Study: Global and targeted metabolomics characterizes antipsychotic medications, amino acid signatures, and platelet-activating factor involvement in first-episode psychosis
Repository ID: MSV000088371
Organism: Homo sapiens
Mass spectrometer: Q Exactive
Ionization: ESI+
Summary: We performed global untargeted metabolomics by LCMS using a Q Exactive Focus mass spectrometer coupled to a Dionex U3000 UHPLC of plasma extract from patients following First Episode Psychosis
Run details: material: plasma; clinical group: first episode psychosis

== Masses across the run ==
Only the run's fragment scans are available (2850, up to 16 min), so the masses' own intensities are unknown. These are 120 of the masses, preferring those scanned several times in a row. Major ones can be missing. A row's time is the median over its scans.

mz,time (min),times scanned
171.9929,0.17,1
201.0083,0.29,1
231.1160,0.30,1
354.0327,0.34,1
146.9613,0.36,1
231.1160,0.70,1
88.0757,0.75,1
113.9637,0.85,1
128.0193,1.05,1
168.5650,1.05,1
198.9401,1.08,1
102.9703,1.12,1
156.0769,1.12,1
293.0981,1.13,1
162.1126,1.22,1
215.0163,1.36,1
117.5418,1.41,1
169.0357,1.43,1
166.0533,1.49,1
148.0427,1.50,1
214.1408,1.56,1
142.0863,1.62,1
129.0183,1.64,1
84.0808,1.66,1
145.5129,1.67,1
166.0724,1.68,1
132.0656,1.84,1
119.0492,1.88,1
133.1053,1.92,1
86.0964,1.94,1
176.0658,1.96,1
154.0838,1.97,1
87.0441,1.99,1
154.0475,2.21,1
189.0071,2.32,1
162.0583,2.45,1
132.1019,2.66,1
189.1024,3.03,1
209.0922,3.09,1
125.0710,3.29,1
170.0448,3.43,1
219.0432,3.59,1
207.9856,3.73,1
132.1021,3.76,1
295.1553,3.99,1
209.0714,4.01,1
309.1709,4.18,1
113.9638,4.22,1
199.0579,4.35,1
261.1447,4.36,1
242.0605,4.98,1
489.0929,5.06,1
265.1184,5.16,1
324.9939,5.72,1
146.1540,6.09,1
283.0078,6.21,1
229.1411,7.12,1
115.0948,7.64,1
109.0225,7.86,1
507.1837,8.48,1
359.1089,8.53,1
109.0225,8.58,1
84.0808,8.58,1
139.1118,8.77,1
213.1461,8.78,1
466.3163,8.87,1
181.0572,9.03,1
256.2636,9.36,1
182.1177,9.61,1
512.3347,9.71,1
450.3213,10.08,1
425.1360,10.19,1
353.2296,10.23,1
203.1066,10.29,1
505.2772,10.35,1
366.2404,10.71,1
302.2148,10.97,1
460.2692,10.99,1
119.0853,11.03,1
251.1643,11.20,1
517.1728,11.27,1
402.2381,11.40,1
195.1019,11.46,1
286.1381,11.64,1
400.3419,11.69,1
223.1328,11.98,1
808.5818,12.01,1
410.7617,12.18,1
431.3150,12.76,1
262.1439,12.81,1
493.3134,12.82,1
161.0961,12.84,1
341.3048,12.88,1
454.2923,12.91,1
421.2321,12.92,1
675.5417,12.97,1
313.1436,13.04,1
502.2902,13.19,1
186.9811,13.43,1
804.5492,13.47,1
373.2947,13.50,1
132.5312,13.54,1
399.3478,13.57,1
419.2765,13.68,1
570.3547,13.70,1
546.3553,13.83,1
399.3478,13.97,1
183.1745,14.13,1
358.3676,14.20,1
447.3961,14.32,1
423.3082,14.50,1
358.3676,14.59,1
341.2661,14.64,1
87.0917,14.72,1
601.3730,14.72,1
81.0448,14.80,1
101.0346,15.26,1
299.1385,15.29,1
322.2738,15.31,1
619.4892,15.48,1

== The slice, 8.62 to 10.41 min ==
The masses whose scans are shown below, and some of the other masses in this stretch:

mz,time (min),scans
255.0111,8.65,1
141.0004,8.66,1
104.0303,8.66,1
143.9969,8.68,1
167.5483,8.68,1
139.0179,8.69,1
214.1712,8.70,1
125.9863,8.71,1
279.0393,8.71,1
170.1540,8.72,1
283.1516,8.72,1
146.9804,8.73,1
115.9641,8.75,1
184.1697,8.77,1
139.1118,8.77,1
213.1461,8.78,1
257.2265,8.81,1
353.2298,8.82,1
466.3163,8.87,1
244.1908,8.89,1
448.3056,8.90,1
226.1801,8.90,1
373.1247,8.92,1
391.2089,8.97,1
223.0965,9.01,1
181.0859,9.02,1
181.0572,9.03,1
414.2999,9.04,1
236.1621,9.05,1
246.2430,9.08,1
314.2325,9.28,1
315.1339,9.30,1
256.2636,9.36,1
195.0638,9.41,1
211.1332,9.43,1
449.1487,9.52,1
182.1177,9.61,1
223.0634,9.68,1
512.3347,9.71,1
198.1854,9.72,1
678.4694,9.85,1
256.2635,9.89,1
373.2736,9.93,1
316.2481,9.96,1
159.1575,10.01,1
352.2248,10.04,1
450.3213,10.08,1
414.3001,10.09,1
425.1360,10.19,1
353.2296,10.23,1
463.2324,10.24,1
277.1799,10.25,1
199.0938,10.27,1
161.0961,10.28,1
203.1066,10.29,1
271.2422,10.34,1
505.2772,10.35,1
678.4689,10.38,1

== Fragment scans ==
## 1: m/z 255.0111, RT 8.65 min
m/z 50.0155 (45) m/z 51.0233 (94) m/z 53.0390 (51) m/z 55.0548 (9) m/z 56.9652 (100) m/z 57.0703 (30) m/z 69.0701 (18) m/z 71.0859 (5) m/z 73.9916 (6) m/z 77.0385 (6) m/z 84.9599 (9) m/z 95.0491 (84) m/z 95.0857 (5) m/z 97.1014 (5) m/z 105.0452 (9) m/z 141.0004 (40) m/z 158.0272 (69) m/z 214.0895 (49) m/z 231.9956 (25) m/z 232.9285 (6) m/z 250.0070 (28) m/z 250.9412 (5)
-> By mass alone: 53.0390 C4H5+, 51.0233 C4H3+.

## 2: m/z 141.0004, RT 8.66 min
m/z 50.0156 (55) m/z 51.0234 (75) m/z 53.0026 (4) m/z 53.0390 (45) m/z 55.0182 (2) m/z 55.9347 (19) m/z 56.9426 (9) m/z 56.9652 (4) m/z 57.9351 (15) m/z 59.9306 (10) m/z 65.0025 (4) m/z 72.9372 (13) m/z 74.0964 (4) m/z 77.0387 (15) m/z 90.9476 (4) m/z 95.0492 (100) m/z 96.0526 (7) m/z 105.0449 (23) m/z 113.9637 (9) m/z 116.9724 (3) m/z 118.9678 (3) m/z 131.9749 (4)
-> Ion formula C6H5O2S+; adduct and structure open. Estimated probability 1.00. Likely class: Benzene and substituted derivatives.
Peak assignments:
  50.0156: C4H2+•
  51.0234: C4H3+
  53.0026: C3HO+
  53.0390: C4H5+
  65.0025: C4HO+
  77.0387: C6H5+

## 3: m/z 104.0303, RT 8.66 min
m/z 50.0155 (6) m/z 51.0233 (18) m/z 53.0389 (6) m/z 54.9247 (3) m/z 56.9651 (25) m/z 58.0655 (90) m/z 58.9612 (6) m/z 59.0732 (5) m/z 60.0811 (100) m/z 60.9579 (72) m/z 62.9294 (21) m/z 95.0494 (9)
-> Unassigned.

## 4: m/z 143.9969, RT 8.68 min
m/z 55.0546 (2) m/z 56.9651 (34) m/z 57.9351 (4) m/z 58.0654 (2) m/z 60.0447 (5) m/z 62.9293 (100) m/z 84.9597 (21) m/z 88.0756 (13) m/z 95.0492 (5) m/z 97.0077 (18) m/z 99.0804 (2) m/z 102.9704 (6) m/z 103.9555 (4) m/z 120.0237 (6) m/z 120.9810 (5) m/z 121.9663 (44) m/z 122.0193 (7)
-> Likely inorganic or metal-containing ion. Estimated probability 0.80.

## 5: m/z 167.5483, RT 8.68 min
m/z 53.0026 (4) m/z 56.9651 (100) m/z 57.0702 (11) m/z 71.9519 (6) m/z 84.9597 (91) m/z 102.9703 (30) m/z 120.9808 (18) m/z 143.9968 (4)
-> Likely inorganic or metal-containing ion. Estimated probability 0.80.

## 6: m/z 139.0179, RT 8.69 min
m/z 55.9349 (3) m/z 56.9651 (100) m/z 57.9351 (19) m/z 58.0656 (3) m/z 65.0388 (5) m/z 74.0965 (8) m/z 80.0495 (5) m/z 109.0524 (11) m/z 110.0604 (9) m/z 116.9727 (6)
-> Likely inorganic or metal-containing ion. This scan alone may not settle the call. Estimated probability 0.78.

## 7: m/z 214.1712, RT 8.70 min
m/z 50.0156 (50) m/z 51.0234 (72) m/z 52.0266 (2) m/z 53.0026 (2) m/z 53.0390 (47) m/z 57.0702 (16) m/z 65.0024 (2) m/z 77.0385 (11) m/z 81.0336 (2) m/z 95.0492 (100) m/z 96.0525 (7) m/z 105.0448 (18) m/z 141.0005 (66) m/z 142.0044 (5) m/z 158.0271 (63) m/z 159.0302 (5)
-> No annotation.

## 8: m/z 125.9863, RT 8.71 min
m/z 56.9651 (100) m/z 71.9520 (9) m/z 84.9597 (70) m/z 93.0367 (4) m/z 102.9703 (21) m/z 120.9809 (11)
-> Likely inorganic or metal-containing ion. Estimated probability 0.80.

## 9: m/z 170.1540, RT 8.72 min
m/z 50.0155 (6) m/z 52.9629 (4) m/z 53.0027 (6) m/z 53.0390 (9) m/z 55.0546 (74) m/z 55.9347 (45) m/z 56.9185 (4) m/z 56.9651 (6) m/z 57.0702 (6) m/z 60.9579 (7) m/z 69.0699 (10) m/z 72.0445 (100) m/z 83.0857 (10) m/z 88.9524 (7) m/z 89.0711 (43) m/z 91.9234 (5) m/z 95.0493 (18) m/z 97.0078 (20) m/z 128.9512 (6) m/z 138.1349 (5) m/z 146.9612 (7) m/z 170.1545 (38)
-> C10H20NO+; most likely C10H19NO as [M+H]+. No structure assigned. Estimated probability 0.79.
Peak assignments:
  53.0027: C3HO+
  53.0390: C4H5+
  55.0546: C4H7+
  57.0702: C4H9+
  69.0699: C5H9+
  72.0445: C3H6NO+
  83.0857: C6H11+
  170.1545: precursor

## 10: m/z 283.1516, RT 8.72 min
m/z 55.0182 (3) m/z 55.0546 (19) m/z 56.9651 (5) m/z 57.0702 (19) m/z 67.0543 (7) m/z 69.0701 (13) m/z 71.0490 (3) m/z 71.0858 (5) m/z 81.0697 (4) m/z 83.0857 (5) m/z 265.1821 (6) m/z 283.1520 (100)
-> Tentative formulas, best first: C19H23S+ 0.58; C13H24NaO5+ 0.16. Under C19H23S+: fragments: 83.0857 C6H11+, 81.0697 C6H9+, 71.0858 C5H11+, 69.0701 C5H9+, 67.0543 C5H7+, 57.0702 C4H9+, 55.0546 C4H7+.

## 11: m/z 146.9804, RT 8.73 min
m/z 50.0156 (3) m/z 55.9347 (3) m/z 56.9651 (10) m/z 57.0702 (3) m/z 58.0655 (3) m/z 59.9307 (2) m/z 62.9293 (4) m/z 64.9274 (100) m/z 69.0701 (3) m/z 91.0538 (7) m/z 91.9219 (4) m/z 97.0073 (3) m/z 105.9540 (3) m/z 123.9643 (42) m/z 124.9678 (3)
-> Likely inorganic or metal-containing ion. Estimated probability 0.80.

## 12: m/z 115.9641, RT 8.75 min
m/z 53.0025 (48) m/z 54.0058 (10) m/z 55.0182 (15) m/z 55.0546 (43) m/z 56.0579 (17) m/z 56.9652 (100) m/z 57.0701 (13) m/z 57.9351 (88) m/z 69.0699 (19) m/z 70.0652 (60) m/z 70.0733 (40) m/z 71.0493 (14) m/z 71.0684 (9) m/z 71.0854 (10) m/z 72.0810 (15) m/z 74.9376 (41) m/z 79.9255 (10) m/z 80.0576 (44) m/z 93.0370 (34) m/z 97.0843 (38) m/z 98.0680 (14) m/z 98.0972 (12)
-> Likely nickel adduct ion: NiC2H4NO+. Estimated probability 0.51.

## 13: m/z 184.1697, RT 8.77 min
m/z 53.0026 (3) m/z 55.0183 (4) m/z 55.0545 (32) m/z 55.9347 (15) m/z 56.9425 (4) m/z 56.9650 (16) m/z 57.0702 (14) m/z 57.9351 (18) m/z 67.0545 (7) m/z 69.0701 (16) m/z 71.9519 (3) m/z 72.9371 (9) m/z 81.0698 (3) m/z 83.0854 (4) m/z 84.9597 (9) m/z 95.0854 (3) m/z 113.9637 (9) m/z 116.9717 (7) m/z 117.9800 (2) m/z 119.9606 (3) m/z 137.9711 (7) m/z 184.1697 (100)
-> Best ion formula, uncertain: C11H22NO+.

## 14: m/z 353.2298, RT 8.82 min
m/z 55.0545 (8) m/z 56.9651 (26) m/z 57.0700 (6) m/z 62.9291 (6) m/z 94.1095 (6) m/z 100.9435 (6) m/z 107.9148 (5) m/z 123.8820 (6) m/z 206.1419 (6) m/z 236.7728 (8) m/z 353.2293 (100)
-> By mass alone: 57.0700 C4H9+, 55.0545 C4H7+.

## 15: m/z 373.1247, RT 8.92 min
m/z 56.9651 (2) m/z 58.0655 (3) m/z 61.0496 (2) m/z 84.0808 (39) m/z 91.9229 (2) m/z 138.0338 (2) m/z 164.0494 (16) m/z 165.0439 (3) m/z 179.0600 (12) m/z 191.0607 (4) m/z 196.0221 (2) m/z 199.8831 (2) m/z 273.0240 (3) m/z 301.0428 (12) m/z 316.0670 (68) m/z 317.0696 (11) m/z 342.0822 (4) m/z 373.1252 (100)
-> C19H22ClN4S+; most likely C19H21ClN4S as [M+H]+. No structure assigned. Estimated probability 0.97. Likely class: Diazinanes.
Peak assignments:
  58.0655: C3H8N+
  84.0808: C5H10N+
  179.0600: C12H7N2+
  191.0607: C13H7N2+
  273.0240: C14H10ClN2S+
  301.0428: C15H12ClN3S+•
  316.0670: C16H15ClN3S+
  342.0822: C18H17ClN3S+
  373.1252: precursor

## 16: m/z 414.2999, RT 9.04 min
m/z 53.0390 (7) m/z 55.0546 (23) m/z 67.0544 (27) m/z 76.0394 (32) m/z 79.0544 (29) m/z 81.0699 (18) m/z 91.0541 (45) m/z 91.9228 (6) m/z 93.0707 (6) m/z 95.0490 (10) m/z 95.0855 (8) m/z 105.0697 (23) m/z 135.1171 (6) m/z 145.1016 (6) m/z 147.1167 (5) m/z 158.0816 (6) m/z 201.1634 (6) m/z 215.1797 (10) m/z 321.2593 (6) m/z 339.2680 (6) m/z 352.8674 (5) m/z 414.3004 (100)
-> Glycoursodeoxycholic acid, CC(CCC(=O)NCC(=O)O)C1CCC2C3C(O)CC4CC(O)CCC4(C)C3CCC12C or a close isomer (C26H43NO5, [M+H-2H2O]+). Estimated probability 0.95. Likely class: Steroids and steroid derivatives.
Peak assignments:
  53.0390: C4H5+
  55.0546: C4H7+
  67.0544: C5H7+
  76.0394: C2H6NO2+
  79.0544: C6H7+
  81.0699: C6H9+
  91.0541: C7H7+
  93.0707: C7H9+
  95.0490: C6H7O+
  95.0855: C7H11+
  105.0697: C8H9+
  135.1171: C10H15+
  145.1016: C11H13+
  147.1167: C11H15+
  158.0816: C7H12NO3+
  201.1634: C15H21+
  215.1797: C16H23+
  321.2593: C24H33+
  339.2680: C24H35O+
  414.3004: precursor
Structure candidates, most likely first:
  Glycoursodeoxycholic acid, CC(CCC(=O)NCC(=O)O)C1CCC2C3C(O)CC4CC(O)CCC4(C)C3CCC12C as [M+H-2H2O]+ 0.15
  glycodeoxycholic acid, CC(CCC(=O)NCC(=O)O)C1CCC2C3CCC4CC(O)CCC4(C)C3CC(O)C12C as [M+H-2H2O]+ 0.07
  Glycohyodeoxycholic acid, CC(CCC(=O)NCC(=O)O)C1CCC2C3CC(O)C4CC(O)CCC4(C)C3CCC12C as [M+H-2H2O]+ 0.07
  CC(CCC(=O)NCC(=O)O)C1CCC2C3CC=C4CC(O)CCC4(C)C3CCC12C as [M+H-H2O]+ 0.04
  not listed 0.67

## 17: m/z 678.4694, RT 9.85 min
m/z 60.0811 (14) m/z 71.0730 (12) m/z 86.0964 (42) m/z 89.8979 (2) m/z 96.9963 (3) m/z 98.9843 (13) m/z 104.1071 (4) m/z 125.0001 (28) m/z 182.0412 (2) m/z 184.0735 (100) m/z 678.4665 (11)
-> Ion formula C35H69NO9P+; adduct and structure open. Estimated probability 0.98. Likely class: Glycerophospholipids.
Peak assignments:
  60.0811: C3H10N+
  86.0964: C5H12N+
  98.9843: H4O4P+
  125.0001: C2H6O4P+
  184.0735: C5H15NO4P+
  678.4665: precursor

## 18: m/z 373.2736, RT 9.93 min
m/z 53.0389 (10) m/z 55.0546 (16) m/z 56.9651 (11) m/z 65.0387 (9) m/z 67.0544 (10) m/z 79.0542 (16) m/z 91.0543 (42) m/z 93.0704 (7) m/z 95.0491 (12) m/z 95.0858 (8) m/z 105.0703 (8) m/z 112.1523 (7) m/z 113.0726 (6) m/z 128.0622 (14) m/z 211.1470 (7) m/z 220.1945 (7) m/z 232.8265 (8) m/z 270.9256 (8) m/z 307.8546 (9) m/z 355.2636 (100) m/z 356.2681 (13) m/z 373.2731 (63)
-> Ion formula C24H37O3+; adduct and structure open. Estimated probability 0.99.
Peak assignments:
  53.0389: C4H5+
  55.0546: C4H7+
  65.0387: C5H5+
  67.0544: C5H7+
  79.0542: C6H7+
  91.0543: C7H7+
  93.0704: C7H9+
  95.0491: C6H7O+
  95.0858: C7H11+
  105.0703: C8H9+
  128.0622: C10H8+•
  355.2636: C24H35O2+
  373.2731: precursor

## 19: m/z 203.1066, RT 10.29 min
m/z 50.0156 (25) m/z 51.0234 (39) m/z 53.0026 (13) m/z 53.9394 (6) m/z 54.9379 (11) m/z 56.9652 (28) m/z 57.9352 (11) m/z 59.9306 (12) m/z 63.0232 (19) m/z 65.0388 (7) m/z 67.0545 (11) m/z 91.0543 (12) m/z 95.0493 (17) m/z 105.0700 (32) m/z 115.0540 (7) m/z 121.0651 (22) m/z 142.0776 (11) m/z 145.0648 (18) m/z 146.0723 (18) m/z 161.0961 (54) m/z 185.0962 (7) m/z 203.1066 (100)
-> Ion formula C13H15O2+; adduct and structure open. Estimated probability 0.99.
Peak assignments:
  50.0156: C4H2+•
  51.0234: C4H3+
  53.0026: C3HO+
  63.0232: C5H3+
  65.0388: C5H5+
  67.0545: C5H7+
  91.0543: C7H7+
  95.0493: C6H7O+
  105.0700: C8H9+
  115.0540: C9H7+
  121.0651: C8H9O+
  142.0776: C11H10+•
  145.0648: C10H9O+
  146.0723: C10H10O+•
  161.0961: C11H13O+
  185.0962: C13H13O+
  203.1066: precursor

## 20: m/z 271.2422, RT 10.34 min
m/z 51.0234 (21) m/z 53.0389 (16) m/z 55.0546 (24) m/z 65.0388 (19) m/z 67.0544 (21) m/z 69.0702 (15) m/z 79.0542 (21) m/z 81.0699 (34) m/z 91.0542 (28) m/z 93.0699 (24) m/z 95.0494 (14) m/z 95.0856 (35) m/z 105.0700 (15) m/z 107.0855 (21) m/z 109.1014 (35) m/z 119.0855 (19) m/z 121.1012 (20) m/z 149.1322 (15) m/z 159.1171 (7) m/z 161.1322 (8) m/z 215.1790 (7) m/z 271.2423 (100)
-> Ion formula C20H31+; adduct and structure open. Estimated probability 1.00.
Peak assignments:
  51.0234: C4H3+
  53.0389: C4H5+
  55.0546: C4H7+
  65.0388: C5H5+
  67.0544: C5H7+
  69.0702: C5H9+
  79.0542: C6H7+
  81.0699: C6H9+
  91.0542: C7H7+
  93.0699: C7H9+
  95.0856: C7H11+
  105.0700: C8H9+
  107.0855: C8H11+
  109.1014: C8H13+
  119.0855: C9H11+
  121.1012: C9H13+
  149.1322: C11H17+
  159.1171: C12H15+
  161.1322: C12H17+
  215.1790: C16H23+
  271.2423: precursor

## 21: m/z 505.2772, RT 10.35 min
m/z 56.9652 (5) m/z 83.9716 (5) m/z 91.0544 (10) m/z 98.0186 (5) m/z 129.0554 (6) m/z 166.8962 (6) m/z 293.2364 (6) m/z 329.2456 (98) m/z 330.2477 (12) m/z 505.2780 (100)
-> C26H42NaO8+; most likely C26H42O8 as [M+Na]+. No structure assigned. Estimated probability 0.96.
Peak assignments:
  91.0544: C7H7+
  129.0554: C6H9O3+
  329.2456: C20H34NaO2+
  505.2780: precursor

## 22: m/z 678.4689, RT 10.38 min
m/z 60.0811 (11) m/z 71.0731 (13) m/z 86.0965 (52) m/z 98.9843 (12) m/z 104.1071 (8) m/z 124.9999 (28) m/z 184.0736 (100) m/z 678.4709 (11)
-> Ion formula C35H69NO9P+; adduct and structure open. Estimated probability 0.98. Likely class: Glycerophospholipids.
Peak assignments:
  60.0811: C3H10N+
  86.0965: C5H12N+
  98.9843: H4O4P+
  104.1071: C5H14NO+
  124.9999: C2H6O4P+
  184.0736: C5H15NO4P+
  678.4709: precursor

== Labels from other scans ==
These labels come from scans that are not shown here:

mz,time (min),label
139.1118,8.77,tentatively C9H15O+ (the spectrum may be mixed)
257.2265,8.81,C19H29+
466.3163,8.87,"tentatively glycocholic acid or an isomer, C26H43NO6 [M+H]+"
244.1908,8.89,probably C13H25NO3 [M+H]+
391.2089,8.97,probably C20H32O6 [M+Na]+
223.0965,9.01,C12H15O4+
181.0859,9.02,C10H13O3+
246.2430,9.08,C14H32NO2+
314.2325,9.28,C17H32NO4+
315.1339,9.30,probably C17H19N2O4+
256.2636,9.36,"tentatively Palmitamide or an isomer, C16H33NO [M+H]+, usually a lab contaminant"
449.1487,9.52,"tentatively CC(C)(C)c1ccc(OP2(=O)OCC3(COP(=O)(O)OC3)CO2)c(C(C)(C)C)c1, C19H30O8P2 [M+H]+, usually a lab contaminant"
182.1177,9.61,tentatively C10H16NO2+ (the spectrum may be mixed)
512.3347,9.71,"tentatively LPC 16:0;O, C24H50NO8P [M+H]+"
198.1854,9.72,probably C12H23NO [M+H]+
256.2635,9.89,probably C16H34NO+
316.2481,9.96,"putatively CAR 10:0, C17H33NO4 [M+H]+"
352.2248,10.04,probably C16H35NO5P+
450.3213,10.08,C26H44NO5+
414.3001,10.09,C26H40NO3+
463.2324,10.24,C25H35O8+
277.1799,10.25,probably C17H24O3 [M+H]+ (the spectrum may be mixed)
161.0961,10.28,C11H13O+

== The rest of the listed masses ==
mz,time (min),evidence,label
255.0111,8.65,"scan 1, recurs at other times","unknown (perhaps background, or a peak's tail)"
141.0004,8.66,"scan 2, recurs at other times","C6H5O2S+ (perhaps background, or a peak's tail)"
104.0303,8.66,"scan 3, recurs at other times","unknown (perhaps background, or a peak's tail)"
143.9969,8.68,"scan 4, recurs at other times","probably an inorganic or metal-containing ion (perhaps background, or a peak's tail)"
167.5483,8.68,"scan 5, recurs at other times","probably an inorganic or metal-containing ion (perhaps background, or a peak's tail)"
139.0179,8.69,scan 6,probably an inorganic or metal-containing ion
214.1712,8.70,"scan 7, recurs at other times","unknown (perhaps background, or a peak's tail)"
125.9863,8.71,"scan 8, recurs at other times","probably an inorganic or metal-containing ion (perhaps background, or a peak's tail)"
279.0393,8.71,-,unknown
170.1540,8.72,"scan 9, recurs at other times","probably C10H19NO [M+H]+ (perhaps background, or a peak's tail)"
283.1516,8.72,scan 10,unknown
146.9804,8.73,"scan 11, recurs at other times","probably an inorganic or metal-containing ion (perhaps background, or a peak's tail)"
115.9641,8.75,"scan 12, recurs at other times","probably a nickel adduct ion (perhaps background, or a peak's tail)"
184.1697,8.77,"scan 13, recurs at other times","tentatively C11H22NO+ (perhaps background, or a peak's tail)"
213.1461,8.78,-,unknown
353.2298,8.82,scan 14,unknown
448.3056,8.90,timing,probably [M+H-H2O]+ of the molecule that gives 466.3163 (tentatively glycocholic acid or an isomer)
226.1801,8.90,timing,probably [M+H-H2O]+ of the molecule that gives 244.1908 (C13H25NO3)
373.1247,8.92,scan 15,probably C19H21ClN4S [M+H]+
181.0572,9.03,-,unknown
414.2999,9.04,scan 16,"Glycoursodeoxycholic acid or an isomer, C26H43NO5 [M+H-2H2O]+"
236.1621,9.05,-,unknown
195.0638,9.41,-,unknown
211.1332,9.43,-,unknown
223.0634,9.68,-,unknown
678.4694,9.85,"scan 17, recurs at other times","C35H69NO9P+ (perhaps background, or a peak's tail)"
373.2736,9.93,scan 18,C24H37O3+
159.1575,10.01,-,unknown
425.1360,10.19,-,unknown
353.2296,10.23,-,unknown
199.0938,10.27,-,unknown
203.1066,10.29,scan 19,C13H15O2+
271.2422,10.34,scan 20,C20H31+
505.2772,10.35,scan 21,probably C26H42O8 [M+Na]+
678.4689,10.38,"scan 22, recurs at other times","C35H69NO9P+ (perhaps background, or a peak's tail)"

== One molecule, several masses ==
- At 8.87 min, 2 masses probably come from one molecule, tentatively glycocholic acid or an isomer (C26H43NO6): 466.3163 [M+H]+ and 448.3056 [M+H-H2O]+.
- At 8.89 min, 2 masses probably come from one molecule, C13H25NO3: 244.1908 [M+H]+ and 226.1801 [M+H-H2O]+.